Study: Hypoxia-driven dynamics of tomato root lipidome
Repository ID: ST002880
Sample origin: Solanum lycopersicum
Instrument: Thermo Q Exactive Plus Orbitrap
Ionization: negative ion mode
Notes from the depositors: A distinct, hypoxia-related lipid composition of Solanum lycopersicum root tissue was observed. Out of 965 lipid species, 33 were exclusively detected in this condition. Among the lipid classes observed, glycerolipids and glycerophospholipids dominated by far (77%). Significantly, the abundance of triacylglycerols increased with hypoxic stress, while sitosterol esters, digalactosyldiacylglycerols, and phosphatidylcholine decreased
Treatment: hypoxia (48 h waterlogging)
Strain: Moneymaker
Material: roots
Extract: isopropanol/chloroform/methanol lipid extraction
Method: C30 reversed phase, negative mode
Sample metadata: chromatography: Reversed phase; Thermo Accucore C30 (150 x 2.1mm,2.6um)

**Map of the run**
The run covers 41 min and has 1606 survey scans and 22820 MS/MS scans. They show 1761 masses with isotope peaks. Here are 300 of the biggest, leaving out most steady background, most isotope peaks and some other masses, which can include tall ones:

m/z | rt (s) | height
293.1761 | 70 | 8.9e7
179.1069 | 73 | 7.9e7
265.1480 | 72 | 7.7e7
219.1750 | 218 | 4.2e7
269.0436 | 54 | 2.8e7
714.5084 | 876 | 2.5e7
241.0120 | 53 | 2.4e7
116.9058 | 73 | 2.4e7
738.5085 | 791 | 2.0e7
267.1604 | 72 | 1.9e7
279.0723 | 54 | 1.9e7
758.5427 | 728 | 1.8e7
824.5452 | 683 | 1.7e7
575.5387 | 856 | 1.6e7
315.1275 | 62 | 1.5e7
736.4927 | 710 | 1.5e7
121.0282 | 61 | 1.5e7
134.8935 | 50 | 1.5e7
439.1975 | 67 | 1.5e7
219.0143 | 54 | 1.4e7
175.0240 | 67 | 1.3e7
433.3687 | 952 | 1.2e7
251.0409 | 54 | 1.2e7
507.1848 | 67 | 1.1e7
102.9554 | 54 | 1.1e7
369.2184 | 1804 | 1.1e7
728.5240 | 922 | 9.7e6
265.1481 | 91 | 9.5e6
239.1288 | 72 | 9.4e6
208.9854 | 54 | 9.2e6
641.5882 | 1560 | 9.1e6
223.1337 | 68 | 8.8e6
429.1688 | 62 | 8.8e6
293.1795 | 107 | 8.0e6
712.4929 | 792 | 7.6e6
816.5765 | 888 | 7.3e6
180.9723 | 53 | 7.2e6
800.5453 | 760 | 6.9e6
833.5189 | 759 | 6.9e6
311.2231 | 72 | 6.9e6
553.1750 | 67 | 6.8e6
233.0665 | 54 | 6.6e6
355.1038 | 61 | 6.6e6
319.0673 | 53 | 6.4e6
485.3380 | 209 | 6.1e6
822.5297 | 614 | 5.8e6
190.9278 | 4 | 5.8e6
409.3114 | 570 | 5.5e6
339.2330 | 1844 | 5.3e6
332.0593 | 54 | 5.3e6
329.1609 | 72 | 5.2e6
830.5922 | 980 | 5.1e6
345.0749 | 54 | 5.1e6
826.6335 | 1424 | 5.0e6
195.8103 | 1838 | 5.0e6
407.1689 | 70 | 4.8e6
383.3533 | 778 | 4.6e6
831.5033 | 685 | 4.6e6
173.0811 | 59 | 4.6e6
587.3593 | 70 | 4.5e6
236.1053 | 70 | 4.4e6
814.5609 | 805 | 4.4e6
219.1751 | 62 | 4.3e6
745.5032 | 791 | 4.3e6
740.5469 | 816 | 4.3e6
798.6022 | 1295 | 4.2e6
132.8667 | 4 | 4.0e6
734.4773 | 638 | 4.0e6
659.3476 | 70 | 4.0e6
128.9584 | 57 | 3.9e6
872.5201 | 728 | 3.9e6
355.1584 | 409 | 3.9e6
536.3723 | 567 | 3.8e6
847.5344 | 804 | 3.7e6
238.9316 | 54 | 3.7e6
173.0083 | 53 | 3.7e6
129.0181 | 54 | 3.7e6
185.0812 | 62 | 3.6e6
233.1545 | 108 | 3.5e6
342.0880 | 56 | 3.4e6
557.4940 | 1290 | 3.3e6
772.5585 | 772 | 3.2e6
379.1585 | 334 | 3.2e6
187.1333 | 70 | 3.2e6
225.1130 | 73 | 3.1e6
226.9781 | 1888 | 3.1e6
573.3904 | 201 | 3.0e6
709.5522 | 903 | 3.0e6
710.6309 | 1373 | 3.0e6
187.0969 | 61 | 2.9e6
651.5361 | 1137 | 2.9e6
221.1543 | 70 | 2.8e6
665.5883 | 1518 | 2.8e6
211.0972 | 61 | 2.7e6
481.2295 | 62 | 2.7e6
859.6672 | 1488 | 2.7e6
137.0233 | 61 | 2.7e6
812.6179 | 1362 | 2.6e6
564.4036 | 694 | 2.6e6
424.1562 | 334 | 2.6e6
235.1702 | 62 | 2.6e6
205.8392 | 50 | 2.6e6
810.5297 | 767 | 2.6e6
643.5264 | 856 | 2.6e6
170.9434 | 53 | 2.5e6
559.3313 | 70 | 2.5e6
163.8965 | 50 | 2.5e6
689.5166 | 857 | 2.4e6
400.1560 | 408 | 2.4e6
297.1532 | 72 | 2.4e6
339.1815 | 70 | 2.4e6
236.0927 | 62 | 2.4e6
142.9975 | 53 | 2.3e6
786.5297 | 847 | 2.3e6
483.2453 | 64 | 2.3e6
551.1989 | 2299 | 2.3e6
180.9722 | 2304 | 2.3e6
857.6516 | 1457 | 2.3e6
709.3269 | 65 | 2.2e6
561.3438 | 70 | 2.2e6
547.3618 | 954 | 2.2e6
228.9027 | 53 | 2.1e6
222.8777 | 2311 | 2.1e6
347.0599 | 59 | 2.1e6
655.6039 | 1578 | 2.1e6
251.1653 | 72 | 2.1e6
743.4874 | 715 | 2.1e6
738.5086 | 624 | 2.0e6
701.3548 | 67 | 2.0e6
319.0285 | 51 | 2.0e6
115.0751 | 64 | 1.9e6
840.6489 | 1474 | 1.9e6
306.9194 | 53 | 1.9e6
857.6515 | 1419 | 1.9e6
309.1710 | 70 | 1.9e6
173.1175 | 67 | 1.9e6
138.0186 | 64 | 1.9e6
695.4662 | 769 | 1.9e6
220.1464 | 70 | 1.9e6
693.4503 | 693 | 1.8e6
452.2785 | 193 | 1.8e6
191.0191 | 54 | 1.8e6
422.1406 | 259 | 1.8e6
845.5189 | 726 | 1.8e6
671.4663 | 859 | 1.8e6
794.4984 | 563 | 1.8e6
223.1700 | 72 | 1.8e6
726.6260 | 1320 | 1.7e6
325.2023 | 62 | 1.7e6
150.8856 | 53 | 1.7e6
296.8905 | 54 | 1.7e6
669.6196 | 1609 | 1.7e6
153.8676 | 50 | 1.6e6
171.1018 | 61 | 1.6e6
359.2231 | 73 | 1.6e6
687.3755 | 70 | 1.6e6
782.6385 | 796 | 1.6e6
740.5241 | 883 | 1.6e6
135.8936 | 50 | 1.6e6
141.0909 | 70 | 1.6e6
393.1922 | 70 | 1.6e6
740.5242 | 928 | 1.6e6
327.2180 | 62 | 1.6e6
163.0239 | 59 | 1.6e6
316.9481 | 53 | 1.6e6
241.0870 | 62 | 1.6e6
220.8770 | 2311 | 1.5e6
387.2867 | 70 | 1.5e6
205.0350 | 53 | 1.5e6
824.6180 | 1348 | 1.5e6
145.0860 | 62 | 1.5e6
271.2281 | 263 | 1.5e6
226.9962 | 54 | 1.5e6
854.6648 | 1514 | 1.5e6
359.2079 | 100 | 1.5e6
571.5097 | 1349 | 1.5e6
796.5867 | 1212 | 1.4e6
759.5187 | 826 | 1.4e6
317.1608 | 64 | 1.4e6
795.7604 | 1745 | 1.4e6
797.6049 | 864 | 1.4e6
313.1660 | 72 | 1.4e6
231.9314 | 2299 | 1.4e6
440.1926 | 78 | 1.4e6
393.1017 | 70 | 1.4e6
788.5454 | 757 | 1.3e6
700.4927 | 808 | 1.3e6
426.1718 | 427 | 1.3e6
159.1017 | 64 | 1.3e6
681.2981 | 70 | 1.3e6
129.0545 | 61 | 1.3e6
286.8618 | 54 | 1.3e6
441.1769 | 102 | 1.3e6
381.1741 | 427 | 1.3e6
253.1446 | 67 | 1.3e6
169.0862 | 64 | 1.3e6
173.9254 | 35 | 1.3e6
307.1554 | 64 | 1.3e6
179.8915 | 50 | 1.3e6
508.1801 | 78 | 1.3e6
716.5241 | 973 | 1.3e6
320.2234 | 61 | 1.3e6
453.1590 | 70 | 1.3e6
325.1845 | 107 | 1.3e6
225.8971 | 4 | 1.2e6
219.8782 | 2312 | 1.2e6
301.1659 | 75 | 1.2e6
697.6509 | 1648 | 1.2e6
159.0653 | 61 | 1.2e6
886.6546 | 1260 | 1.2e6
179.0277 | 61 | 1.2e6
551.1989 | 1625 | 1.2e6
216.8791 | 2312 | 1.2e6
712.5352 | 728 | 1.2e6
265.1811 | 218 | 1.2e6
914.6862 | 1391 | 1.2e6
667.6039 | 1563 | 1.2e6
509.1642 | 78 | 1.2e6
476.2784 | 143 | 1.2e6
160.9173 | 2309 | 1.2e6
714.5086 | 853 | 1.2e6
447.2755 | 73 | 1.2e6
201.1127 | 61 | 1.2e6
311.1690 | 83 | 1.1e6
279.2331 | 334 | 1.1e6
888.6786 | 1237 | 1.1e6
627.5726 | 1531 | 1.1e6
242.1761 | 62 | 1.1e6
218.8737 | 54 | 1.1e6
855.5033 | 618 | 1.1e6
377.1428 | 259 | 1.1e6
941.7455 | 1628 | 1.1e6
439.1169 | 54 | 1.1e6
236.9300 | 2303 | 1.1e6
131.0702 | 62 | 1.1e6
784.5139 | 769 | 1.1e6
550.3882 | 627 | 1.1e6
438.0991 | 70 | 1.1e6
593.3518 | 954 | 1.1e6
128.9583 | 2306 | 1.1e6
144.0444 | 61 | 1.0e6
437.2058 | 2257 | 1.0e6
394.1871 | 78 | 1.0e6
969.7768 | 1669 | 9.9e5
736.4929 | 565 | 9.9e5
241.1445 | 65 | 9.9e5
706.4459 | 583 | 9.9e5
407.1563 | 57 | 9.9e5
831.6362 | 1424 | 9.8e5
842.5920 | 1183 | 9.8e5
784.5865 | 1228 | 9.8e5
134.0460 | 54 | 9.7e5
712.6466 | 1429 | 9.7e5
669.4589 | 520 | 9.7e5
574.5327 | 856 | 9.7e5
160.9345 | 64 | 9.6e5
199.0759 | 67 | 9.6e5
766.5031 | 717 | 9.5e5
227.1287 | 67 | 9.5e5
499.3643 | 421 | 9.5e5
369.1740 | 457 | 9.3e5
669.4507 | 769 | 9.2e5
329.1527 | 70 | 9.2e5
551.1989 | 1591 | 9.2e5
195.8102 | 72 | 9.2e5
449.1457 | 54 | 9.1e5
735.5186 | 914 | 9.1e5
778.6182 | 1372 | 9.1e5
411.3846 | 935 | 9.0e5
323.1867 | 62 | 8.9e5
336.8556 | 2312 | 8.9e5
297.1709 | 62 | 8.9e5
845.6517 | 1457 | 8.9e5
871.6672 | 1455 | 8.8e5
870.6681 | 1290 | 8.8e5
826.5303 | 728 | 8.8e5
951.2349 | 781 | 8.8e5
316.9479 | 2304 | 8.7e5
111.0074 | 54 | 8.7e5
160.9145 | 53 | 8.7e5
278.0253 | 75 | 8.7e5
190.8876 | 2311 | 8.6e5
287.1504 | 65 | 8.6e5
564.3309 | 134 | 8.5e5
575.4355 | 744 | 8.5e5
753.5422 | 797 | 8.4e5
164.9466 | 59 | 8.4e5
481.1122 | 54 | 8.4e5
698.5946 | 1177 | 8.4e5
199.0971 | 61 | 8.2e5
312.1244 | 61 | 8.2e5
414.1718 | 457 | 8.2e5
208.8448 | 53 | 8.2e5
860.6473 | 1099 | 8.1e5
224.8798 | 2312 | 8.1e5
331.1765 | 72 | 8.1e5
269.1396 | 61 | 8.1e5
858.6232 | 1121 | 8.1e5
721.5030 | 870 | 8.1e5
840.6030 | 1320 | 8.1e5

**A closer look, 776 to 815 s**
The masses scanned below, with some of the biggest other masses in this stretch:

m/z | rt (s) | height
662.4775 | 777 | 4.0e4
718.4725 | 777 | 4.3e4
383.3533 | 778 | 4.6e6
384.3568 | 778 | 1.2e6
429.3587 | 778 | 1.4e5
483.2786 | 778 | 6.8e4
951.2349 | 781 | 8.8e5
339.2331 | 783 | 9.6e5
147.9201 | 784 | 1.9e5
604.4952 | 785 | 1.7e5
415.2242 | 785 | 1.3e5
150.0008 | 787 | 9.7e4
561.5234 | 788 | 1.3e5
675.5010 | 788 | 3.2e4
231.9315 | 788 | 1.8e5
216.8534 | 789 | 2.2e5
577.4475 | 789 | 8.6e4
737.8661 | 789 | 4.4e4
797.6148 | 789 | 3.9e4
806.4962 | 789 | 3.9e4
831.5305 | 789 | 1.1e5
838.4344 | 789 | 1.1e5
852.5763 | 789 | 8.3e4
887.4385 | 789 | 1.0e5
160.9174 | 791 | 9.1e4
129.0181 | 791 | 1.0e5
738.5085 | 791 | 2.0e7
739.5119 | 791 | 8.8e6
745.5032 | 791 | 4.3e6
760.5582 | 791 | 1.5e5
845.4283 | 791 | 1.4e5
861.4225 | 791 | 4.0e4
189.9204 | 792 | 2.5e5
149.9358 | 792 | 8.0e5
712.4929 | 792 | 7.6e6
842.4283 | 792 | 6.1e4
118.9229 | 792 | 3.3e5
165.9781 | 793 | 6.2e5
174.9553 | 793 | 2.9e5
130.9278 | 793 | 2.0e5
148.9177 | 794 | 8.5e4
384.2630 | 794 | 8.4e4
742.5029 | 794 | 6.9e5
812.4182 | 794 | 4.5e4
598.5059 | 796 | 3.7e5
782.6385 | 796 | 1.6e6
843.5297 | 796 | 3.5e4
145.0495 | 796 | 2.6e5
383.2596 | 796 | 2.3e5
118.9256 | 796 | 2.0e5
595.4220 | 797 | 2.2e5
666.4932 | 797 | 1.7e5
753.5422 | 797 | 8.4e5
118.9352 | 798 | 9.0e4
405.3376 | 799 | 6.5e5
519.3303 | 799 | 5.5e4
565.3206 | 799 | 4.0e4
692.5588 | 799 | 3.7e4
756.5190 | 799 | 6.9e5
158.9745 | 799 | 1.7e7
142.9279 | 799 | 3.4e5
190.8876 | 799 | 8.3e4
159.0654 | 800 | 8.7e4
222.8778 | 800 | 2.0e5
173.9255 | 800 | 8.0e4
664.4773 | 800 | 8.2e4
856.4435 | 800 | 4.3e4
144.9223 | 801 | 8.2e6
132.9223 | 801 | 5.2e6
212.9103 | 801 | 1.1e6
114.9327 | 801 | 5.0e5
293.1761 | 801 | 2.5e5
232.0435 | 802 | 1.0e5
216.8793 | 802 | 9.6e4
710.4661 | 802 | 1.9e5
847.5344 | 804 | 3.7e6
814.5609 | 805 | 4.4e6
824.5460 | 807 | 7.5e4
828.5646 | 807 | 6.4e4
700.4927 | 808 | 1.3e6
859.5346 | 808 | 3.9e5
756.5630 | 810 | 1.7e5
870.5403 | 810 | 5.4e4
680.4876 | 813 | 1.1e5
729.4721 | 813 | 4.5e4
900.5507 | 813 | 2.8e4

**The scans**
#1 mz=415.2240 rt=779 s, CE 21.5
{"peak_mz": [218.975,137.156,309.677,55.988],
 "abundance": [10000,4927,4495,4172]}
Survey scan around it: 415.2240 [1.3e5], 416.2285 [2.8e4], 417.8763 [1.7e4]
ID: Best ion formula, uncertain: C23H31N2O5-. This ion alone may not settle the call. Much of the strong signal is not assigned to this ion.

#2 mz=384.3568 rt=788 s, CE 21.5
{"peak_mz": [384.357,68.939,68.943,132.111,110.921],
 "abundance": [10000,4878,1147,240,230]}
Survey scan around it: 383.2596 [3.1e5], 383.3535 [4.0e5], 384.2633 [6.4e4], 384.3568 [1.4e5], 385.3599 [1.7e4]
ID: Best ion formula, uncertain: C24H47O3-. What was isolated is the M+1 isotope of that ion.

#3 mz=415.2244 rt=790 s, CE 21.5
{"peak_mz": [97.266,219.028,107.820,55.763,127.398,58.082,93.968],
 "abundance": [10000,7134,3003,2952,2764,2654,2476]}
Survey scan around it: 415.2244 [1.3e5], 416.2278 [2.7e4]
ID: Best ion formula, uncertain: C23H31N2O5-. A better scan would help confirm this. Much of the strong signal is not assigned to this ion.

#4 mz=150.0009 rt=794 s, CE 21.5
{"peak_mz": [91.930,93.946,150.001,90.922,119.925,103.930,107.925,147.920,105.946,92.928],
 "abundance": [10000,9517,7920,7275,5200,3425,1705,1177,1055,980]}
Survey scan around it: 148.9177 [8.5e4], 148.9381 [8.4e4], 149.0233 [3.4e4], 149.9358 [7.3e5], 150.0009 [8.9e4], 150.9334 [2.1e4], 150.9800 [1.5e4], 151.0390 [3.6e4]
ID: Likely inorganic or metal-containing ion. Estimated probability 0.80. The spectrum may be mixed.

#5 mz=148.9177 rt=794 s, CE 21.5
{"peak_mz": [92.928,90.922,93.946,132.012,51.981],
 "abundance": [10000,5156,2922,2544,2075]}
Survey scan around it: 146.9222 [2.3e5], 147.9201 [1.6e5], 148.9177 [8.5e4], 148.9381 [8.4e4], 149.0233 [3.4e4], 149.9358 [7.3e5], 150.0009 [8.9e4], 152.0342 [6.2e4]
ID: Likely inorganic or metal-containing ion. Estimated probability 0.65. The spectrum may be mixed.

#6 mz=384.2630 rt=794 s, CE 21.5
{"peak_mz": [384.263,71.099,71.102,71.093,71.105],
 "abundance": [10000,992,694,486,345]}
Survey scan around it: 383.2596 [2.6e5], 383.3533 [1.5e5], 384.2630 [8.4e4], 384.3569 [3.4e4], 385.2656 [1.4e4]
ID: Best ion formula, uncertain: C25H35O3-. What was isolated is the M+1 isotope of that ion.

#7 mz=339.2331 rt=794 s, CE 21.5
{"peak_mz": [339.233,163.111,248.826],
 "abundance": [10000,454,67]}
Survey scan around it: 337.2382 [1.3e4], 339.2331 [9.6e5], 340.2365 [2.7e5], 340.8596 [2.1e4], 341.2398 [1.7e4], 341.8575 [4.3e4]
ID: [M-H]- of C23H32O2, probably 2,2`-Methylenebis(6-tert-butyl-p-cresol), Cc1cc(Cc2cc(C)cc(C(C)(C)C)c2O)c(O)c(C(C)(C)C)c1.

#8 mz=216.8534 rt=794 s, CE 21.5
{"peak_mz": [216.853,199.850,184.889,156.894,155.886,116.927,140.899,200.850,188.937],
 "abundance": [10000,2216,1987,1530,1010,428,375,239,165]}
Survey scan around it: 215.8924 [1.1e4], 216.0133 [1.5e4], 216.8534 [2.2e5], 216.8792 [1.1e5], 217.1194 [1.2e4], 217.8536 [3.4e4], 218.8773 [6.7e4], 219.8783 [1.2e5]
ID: Likely inorganic or metal-containing ion. Estimated probability 0.80.

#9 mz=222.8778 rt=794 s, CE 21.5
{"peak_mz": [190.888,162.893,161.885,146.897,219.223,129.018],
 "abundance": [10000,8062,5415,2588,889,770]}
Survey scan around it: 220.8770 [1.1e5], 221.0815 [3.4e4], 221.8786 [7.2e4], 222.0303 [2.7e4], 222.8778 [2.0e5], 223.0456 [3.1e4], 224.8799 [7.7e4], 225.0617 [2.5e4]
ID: Likely inorganic or metal-containing ion. Estimated probability 0.80.

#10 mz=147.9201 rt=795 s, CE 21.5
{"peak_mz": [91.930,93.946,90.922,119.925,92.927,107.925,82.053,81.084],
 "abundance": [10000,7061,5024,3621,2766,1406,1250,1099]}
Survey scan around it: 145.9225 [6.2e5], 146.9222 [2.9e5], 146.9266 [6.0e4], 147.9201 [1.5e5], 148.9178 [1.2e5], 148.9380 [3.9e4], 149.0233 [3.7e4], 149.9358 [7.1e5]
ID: Likely inorganic or metal-containing ion. Estimated probability 0.80.

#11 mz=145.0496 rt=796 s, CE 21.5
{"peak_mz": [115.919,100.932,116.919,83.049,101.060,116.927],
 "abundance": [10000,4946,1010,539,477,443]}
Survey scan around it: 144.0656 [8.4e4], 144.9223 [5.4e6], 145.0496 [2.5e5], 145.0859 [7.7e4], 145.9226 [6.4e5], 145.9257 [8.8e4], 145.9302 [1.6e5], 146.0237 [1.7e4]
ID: Likely inorganic or metal-containing ion. Estimated probability 0.80. The spectrum may be mixed.

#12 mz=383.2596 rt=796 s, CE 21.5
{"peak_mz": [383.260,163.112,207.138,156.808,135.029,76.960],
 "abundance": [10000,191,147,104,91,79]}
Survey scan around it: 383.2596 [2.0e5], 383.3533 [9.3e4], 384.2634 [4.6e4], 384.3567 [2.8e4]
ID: Ion formula C25H35O3-; adduct and structure open. A better scan would help confirm this.

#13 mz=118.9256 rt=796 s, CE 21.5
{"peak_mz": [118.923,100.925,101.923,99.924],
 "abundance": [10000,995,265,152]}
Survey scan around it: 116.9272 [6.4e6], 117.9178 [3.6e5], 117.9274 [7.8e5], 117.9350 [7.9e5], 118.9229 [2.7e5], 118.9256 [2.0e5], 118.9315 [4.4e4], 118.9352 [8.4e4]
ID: Likely inorganic or metal-containing ion. Estimated probability 0.80. The spectrum may be mixed.

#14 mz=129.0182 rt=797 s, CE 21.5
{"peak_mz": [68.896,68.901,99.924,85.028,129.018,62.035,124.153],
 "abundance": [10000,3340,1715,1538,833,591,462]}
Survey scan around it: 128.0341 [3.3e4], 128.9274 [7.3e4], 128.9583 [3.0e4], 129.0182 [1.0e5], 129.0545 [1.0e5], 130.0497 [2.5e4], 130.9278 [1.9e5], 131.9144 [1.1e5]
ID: Likely inorganic or metal-containing ion. Estimated probability 0.80. The spectrum may be mixed.

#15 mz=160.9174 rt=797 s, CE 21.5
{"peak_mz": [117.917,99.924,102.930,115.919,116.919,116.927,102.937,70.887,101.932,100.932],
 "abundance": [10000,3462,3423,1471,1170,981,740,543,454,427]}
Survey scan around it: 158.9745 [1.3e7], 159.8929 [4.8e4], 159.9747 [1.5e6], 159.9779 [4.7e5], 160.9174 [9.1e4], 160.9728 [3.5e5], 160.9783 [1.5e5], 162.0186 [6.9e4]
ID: Likely inorganic or metal-containing ion. Estimated probability 0.80. The spectrum may be mixed.

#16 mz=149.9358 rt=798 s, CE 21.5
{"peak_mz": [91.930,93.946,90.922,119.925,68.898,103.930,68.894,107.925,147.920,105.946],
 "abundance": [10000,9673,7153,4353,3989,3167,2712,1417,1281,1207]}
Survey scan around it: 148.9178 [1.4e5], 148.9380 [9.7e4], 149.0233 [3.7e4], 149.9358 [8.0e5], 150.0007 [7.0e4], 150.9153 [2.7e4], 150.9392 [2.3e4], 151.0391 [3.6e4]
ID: Likely inorganic or metal-containing ion. Estimated probability 0.80.

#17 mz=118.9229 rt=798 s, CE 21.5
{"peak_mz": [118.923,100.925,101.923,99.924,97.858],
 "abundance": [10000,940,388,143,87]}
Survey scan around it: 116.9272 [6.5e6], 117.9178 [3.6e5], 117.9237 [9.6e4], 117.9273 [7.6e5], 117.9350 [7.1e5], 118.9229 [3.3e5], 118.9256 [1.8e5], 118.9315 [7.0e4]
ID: Likely inorganic or metal-containing ion. Estimated probability 0.80. The spectrum may be mixed.

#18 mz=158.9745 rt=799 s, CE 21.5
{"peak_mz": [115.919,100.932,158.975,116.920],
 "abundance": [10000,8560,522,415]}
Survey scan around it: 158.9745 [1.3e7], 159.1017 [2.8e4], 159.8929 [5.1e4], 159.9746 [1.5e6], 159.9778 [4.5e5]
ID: Likely inorganic or metal-containing ion. Estimated probability 0.80.

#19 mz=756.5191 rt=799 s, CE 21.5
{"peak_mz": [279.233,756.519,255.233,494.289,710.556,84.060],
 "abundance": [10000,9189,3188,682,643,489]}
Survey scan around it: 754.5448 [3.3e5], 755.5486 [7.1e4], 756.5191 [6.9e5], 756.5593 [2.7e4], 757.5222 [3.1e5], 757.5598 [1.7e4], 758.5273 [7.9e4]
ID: Ion C41H75NO9P-, likely [M-H]- of C41H76NO9P; structure open. Estimated probability 0.83. Likely class: Glycerophospholipids.
Possible structures for C41H76NO9P [M-H]- (probability):
0.05 CCCCCC=CCC=CCCCCCCCC(=O)OC(COC(=O)CCCCCCCCCCCCCCC)COP(=O)(O)OCCNC(C)=O (in silico)
0.04 CCCCCCC=CC=CCCCCCCCC(=O)OCC(COP(=O)(O)OCCNC(=O)CCCCCCCCCCCCCCC)OC(C)=O
0.03 CCCCCC=CCC=CCCCCCCCC(=O)OCC(COP(=O)(O)OCCNC(C)=O)OC(=O)CCCCCCCCCCCCCCC (in silico)
0.03 CCCCCC=CCC=CCCCCCCCC(=O)OC(COC(C)=O)COP(=O)(O)OCCNC(=O)CCCCCCCCCCCCCCC
0.85 something else

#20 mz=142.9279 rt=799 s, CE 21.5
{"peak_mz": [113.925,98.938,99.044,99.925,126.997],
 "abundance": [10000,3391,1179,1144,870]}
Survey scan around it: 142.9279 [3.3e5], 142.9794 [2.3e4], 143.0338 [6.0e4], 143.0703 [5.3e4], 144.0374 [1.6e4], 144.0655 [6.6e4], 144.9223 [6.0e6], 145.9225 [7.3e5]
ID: Likely inorganic or metal-containing ion. Estimated probability 0.80.

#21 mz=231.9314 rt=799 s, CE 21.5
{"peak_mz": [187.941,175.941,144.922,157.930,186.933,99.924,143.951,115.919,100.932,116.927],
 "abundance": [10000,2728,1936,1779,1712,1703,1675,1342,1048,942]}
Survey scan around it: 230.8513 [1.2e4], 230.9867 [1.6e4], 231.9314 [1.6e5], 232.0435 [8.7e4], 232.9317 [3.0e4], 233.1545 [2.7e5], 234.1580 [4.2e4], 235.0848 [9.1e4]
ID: Likely inorganic or metal-containing ion. Estimated probability 0.80.

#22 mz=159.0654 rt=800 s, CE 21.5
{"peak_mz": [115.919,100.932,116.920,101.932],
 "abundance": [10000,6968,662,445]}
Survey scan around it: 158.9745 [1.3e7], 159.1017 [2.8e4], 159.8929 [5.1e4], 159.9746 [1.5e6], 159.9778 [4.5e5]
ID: Likely inorganic or metal-containing ion. Estimated probability 0.80. The spectrum may be mixed.

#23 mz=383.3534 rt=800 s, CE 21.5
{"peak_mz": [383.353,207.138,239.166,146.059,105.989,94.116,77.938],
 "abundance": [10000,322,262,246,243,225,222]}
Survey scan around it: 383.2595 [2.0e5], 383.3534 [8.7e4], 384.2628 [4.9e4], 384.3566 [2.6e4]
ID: Best ion formula, uncertain: C24H47O3-. A better scan would help confirm this. The spectrum may be mixed.

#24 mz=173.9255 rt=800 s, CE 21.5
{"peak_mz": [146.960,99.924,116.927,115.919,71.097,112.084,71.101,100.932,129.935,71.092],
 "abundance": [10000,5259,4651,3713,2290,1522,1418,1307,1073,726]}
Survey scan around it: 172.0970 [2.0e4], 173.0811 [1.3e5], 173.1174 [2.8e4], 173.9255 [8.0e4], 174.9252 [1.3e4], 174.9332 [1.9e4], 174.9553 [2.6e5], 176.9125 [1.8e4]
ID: Likely inorganic or metal-containing ion. Estimated probability 0.80.

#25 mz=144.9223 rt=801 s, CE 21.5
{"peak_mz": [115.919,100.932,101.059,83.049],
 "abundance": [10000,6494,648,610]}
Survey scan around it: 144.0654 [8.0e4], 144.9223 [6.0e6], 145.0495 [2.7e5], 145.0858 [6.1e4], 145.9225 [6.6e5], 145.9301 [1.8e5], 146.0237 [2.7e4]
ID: Likely inorganic or metal-containing ion. Estimated probability 0.80.

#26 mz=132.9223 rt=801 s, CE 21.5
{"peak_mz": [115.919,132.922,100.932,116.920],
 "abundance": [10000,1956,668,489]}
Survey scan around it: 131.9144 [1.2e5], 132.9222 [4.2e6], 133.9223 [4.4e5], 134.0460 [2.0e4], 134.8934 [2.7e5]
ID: Likely inorganic or metal-containing ion. A better scan would help confirm this. Estimated probability 0.78.

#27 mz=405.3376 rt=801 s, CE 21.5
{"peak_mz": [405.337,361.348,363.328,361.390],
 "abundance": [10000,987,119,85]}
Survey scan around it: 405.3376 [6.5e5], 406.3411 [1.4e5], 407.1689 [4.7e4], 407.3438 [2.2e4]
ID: Losses from the precursor: CO2 to 361.348. Ion C26H45O3-, likely [M-H]- of C26H46O3; structure open. Estimated probability 0.78.

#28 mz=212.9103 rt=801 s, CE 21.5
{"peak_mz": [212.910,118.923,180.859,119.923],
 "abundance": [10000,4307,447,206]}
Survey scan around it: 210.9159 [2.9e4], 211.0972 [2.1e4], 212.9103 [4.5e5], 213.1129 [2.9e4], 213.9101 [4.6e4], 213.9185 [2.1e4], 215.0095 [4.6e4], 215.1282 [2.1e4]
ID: Likely inorganic or metal-containing ion. Estimated probability 0.80.

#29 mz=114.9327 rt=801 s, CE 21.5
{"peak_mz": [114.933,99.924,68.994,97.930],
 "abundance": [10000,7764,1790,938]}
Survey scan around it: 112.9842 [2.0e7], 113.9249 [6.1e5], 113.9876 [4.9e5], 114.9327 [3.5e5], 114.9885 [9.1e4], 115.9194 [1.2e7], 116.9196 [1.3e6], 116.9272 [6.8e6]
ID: Likely inorganic or metal-containing ion. A better scan would help confirm this. Estimated probability 0.78.

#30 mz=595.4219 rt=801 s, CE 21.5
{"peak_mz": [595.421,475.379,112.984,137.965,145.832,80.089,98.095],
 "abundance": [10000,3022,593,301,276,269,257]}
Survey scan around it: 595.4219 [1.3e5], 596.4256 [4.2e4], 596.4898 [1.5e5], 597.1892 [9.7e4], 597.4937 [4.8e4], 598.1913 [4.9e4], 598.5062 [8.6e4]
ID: Best ion formula, uncertain: C34H59O8-. A better scan would help confirm this. Estimated probability 0.70.

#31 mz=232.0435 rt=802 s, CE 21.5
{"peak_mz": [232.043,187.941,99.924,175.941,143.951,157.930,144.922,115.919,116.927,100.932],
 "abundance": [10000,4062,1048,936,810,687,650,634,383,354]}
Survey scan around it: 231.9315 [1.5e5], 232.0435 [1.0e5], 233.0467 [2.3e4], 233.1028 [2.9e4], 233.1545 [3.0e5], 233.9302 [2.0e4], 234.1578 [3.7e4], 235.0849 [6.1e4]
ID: Likely inorganic or metal-containing ion. Estimated probability 0.80. The spectrum may be mixed.

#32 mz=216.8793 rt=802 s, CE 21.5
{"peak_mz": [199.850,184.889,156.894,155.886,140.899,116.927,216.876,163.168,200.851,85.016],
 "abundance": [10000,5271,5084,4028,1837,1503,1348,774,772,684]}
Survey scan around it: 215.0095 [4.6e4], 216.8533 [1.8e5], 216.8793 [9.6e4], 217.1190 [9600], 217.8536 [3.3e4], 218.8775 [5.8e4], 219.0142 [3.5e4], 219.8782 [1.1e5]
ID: Likely inorganic or metal-containing ion. Estimated probability 0.80. The spectrum may be mixed.

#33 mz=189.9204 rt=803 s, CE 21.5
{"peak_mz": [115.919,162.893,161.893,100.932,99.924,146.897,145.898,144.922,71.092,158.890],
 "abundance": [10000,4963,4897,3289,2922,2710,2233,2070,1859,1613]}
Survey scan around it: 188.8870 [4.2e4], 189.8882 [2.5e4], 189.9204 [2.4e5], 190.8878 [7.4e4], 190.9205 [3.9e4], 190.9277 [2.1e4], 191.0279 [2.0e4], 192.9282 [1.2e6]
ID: Likely inorganic or metal-containing ion. Estimated probability 0.80.

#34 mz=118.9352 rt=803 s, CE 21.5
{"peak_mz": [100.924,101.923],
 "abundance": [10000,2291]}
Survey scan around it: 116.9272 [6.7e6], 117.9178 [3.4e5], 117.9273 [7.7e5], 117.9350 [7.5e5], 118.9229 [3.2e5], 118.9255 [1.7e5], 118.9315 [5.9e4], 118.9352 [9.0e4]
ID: Likely inorganic or metal-containing ion. A better scan would help confirm this. Estimated probability 0.78. The spectrum may be mixed.

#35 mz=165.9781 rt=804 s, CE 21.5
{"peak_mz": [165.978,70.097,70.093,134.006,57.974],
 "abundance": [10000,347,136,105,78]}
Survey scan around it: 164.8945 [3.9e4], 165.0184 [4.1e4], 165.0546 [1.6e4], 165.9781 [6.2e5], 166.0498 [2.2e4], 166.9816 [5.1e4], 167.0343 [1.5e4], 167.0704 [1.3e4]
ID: Likely inorganic or metal-containing ion. A better scan would help confirm this. Estimated probability 0.78.

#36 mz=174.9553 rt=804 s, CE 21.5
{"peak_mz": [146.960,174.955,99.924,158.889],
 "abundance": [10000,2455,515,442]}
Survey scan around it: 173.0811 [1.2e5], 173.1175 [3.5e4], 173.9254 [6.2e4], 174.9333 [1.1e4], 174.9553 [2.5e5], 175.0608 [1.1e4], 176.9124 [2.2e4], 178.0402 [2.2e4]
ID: Likely inorganic or metal-containing ion. A better scan would help confirm this. Estimated probability 0.78.

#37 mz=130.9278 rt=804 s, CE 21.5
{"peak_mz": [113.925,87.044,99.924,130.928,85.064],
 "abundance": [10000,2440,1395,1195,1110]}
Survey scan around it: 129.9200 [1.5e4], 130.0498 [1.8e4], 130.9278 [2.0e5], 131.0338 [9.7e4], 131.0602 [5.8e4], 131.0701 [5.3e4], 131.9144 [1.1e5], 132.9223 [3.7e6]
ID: Likely inorganic or metal-containing ion. Estimated probability 0.80. The spectrum may be mixed.

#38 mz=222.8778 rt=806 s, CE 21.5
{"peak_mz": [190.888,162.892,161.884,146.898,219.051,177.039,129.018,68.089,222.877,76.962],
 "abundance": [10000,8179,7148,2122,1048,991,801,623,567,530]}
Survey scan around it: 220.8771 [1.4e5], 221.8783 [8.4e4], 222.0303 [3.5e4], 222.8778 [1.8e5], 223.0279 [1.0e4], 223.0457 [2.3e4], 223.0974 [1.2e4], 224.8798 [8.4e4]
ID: Likely inorganic or metal-containing ion. Estimated probability 0.80.

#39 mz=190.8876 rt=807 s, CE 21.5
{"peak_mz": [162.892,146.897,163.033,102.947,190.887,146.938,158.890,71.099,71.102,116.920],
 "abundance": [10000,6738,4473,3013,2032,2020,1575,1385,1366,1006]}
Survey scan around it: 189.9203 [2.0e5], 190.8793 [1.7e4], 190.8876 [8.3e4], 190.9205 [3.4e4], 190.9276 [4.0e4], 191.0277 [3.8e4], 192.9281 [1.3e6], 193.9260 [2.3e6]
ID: Likely inorganic or metal-containing ion. Estimated probability 0.80. The spectrum may be mixed.

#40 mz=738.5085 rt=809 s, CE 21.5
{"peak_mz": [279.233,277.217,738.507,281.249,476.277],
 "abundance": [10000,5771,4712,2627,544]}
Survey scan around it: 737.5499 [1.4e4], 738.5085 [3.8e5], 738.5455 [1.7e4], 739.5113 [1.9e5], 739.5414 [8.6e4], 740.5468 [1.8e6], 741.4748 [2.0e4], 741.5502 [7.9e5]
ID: phosphatidylethanolamine; PE 18:2_18:2; C41H74NO8P; [M-H]-.

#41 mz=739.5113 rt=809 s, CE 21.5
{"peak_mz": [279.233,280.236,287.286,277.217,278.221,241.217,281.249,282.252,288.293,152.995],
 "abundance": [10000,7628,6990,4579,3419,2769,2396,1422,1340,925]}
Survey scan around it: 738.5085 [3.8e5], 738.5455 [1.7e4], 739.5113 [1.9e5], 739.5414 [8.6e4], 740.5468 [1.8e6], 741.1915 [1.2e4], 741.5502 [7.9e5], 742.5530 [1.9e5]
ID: Lipid PE 36:4 (C41H74NO8P, [M-H]-); chains and positions are not fixed. What was isolated is the M+1 isotope of that ion. Estimated probability 0.92.

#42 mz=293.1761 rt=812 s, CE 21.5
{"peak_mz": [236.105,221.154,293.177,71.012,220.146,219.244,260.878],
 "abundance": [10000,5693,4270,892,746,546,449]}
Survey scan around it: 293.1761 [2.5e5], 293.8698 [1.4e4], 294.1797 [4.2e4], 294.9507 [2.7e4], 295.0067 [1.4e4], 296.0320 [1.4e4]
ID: Ion C17H25O4-, likely [M-H]- of C17H26O4; structure open. Estimated probability 0.99.
Possible structures for C17H26O4 [M-H]- (probability):
0.37 CC(C)(C)C1=CC(O)(CCC(=O)O)C=C(C(C)(C)C)C1=O
0.04 CCOC(=O)C1=CC(O)(C(C)(C)C)C(=O)C(C(C)(C)C)=C1
0.04 (3,5-ditert-butyl-4-hydroxyphenyl) 3-hydroxypropanoate, CC(C)(C)c1cc(OC(=O)CCO)cc(C(C)(C)C)c1O
0.55 something else

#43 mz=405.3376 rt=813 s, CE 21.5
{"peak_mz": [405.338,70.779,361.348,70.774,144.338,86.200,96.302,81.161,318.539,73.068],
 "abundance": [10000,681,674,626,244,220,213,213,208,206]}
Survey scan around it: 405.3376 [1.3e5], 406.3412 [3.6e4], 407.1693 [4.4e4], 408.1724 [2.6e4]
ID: Losses from the precursor: CO2 to 361.348. Best ion formula, uncertain: C26H45O3-. A better scan would help confirm this.

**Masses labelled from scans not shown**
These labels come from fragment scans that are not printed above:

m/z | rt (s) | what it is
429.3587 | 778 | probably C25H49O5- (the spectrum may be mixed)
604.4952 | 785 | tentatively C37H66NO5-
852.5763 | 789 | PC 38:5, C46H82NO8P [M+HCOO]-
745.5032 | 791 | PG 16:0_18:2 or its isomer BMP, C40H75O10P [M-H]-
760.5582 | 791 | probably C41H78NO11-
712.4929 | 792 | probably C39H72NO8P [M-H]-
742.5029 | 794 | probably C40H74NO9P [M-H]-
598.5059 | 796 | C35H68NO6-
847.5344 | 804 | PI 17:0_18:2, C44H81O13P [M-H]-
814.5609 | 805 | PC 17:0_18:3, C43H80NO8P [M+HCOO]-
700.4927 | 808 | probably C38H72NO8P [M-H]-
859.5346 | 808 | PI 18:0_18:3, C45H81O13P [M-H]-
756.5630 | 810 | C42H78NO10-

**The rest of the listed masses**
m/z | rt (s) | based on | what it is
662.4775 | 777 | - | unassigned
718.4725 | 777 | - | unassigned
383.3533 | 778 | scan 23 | tentatively C24H47O3- (the spectrum may be mixed)
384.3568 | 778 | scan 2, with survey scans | probably an isotope peak of 383.3533
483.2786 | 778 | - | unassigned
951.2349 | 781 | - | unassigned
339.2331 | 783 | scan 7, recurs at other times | likely 2,2`-Methylenebis(6-tert-butyl-p-cresol), C23H32O2 [M-H]-, usually a lab contaminant (perhaps background, or a peak's tail)
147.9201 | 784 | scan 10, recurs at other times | probably an inorganic or metal-containing ion (perhaps background, or a peak's tail)
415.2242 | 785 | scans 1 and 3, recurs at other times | tentatively C23H31N2O5- (the spectrum may be mixed) (perhaps background, or a peak's tail)
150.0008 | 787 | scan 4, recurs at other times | probably an inorganic or metal-containing ion (perhaps background, or a peak's tail)
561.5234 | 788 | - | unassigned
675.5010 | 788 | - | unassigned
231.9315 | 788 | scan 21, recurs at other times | probably an inorganic or metal-containing ion (perhaps background, or a peak's tail)
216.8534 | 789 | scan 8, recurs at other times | probably an inorganic or metal-containing ion (perhaps background, or a peak's tail)
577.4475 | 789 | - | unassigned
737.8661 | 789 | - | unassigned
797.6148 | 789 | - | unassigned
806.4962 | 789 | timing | probably [M-H+HCOONa]- of the molecule that gives 738.5085 (PE 18:2_18:2)
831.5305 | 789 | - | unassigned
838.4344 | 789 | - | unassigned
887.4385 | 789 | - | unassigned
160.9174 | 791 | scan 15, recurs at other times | probably an inorganic or metal-containing ion (perhaps background, or a peak's tail)
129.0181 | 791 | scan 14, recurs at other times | probably an inorganic or metal-containing ion (perhaps background, or a peak's tail)
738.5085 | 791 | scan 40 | PE 18:2_18:2, C41H74NO8P [M-H]-
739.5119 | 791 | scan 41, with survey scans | probably an isotope peak of 738.5085
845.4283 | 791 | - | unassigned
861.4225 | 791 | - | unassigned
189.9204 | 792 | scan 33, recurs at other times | probably an inorganic or metal-containing ion (perhaps background, or a peak's tail)
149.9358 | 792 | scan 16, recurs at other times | probably an inorganic or metal-containing ion (perhaps background, or a peak's tail)
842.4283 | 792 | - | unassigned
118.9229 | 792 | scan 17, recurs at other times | probably an inorganic or metal-containing ion (perhaps background, or a peak's tail)
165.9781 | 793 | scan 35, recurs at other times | probably an inorganic or metal-containing ion (perhaps background, or a peak's tail)
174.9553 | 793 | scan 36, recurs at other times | probably an inorganic or metal-containing ion (perhaps background, or a peak's tail)
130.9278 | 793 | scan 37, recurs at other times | probably an inorganic or metal-containing ion (perhaps background, or a peak's tail)
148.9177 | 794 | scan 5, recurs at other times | probably an inorganic or metal-containing ion (perhaps background, or a peak's tail)
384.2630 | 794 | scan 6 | perhaps an isotope peak of C25H35O3-
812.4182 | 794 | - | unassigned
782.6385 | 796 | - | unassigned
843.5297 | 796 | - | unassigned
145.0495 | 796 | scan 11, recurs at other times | probably an inorganic or metal-containing ion (perhaps background, or a peak's tail)
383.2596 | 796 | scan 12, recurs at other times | probably C25H35O3- (perhaps background, or a peak's tail)
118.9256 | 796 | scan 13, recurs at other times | probably an inorganic or metal-containing ion (perhaps background, or a peak's tail)
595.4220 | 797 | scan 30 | tentatively C34H59O8-
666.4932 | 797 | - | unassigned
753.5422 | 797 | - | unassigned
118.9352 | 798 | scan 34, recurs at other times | probably an inorganic or metal-containing ion (perhaps background, or a peak's tail)
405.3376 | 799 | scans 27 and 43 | probably C26H46O3 [M-H]-
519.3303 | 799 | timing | probably [M+CF3COO]- of the molecule that gives 405.3376 (C26H46O3)
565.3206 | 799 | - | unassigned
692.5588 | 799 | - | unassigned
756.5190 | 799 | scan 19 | probably C41H76NO9P [M-H]-
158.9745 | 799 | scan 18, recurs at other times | probably an inorganic or metal-containing ion (perhaps background, or a peak's tail)
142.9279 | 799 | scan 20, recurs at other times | probably an inorganic or metal-containing ion (perhaps background, or a peak's tail)
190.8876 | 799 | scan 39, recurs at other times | probably an inorganic or metal-containing ion (perhaps background, or a peak's tail)
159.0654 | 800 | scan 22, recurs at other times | probably an inorganic or metal-containing ion (perhaps background, or a peak's tail)
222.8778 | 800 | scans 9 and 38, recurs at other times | probably an inorganic or metal-containing ion (perhaps background, or a peak's tail)
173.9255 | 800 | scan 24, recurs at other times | probably an inorganic or metal-containing ion (perhaps background, or a peak's tail)
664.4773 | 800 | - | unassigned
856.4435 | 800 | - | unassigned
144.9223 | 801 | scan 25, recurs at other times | probably an inorganic or metal-containing ion (perhaps background, or a peak's tail)
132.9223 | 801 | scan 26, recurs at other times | probably an inorganic or metal-containing ion (perhaps background, or a peak's tail)
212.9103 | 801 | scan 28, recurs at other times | probably an inorganic or metal-containing ion (perhaps background, or a peak's tail)
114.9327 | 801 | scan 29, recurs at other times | probably an inorganic or metal-containing ion (perhaps background, or a peak's tail)
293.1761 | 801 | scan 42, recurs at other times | probably C17H26O4 [M-H]- (perhaps background, or a peak's tail)
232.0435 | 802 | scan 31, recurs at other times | probably an inorganic or metal-containing ion (perhaps background, or a peak's tail)
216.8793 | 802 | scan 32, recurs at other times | probably an inorganic or metal-containing ion (perhaps background, or a peak's tail)
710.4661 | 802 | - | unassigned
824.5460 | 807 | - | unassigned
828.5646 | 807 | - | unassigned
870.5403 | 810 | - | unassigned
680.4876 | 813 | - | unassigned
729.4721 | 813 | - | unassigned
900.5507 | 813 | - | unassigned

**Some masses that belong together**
- At 791 s, 2 masses probably come from one molecule, PE 18:2_18:2 (C41H74NO8P): 738.5085 [M-H]- and 806.4962 [M-H+HCOONa]-.
- At 799 s, 2 masses probably come from one molecule, C26H46O3: 405.3376 [M-H]- and 519.3303 [M+CF3COO]-.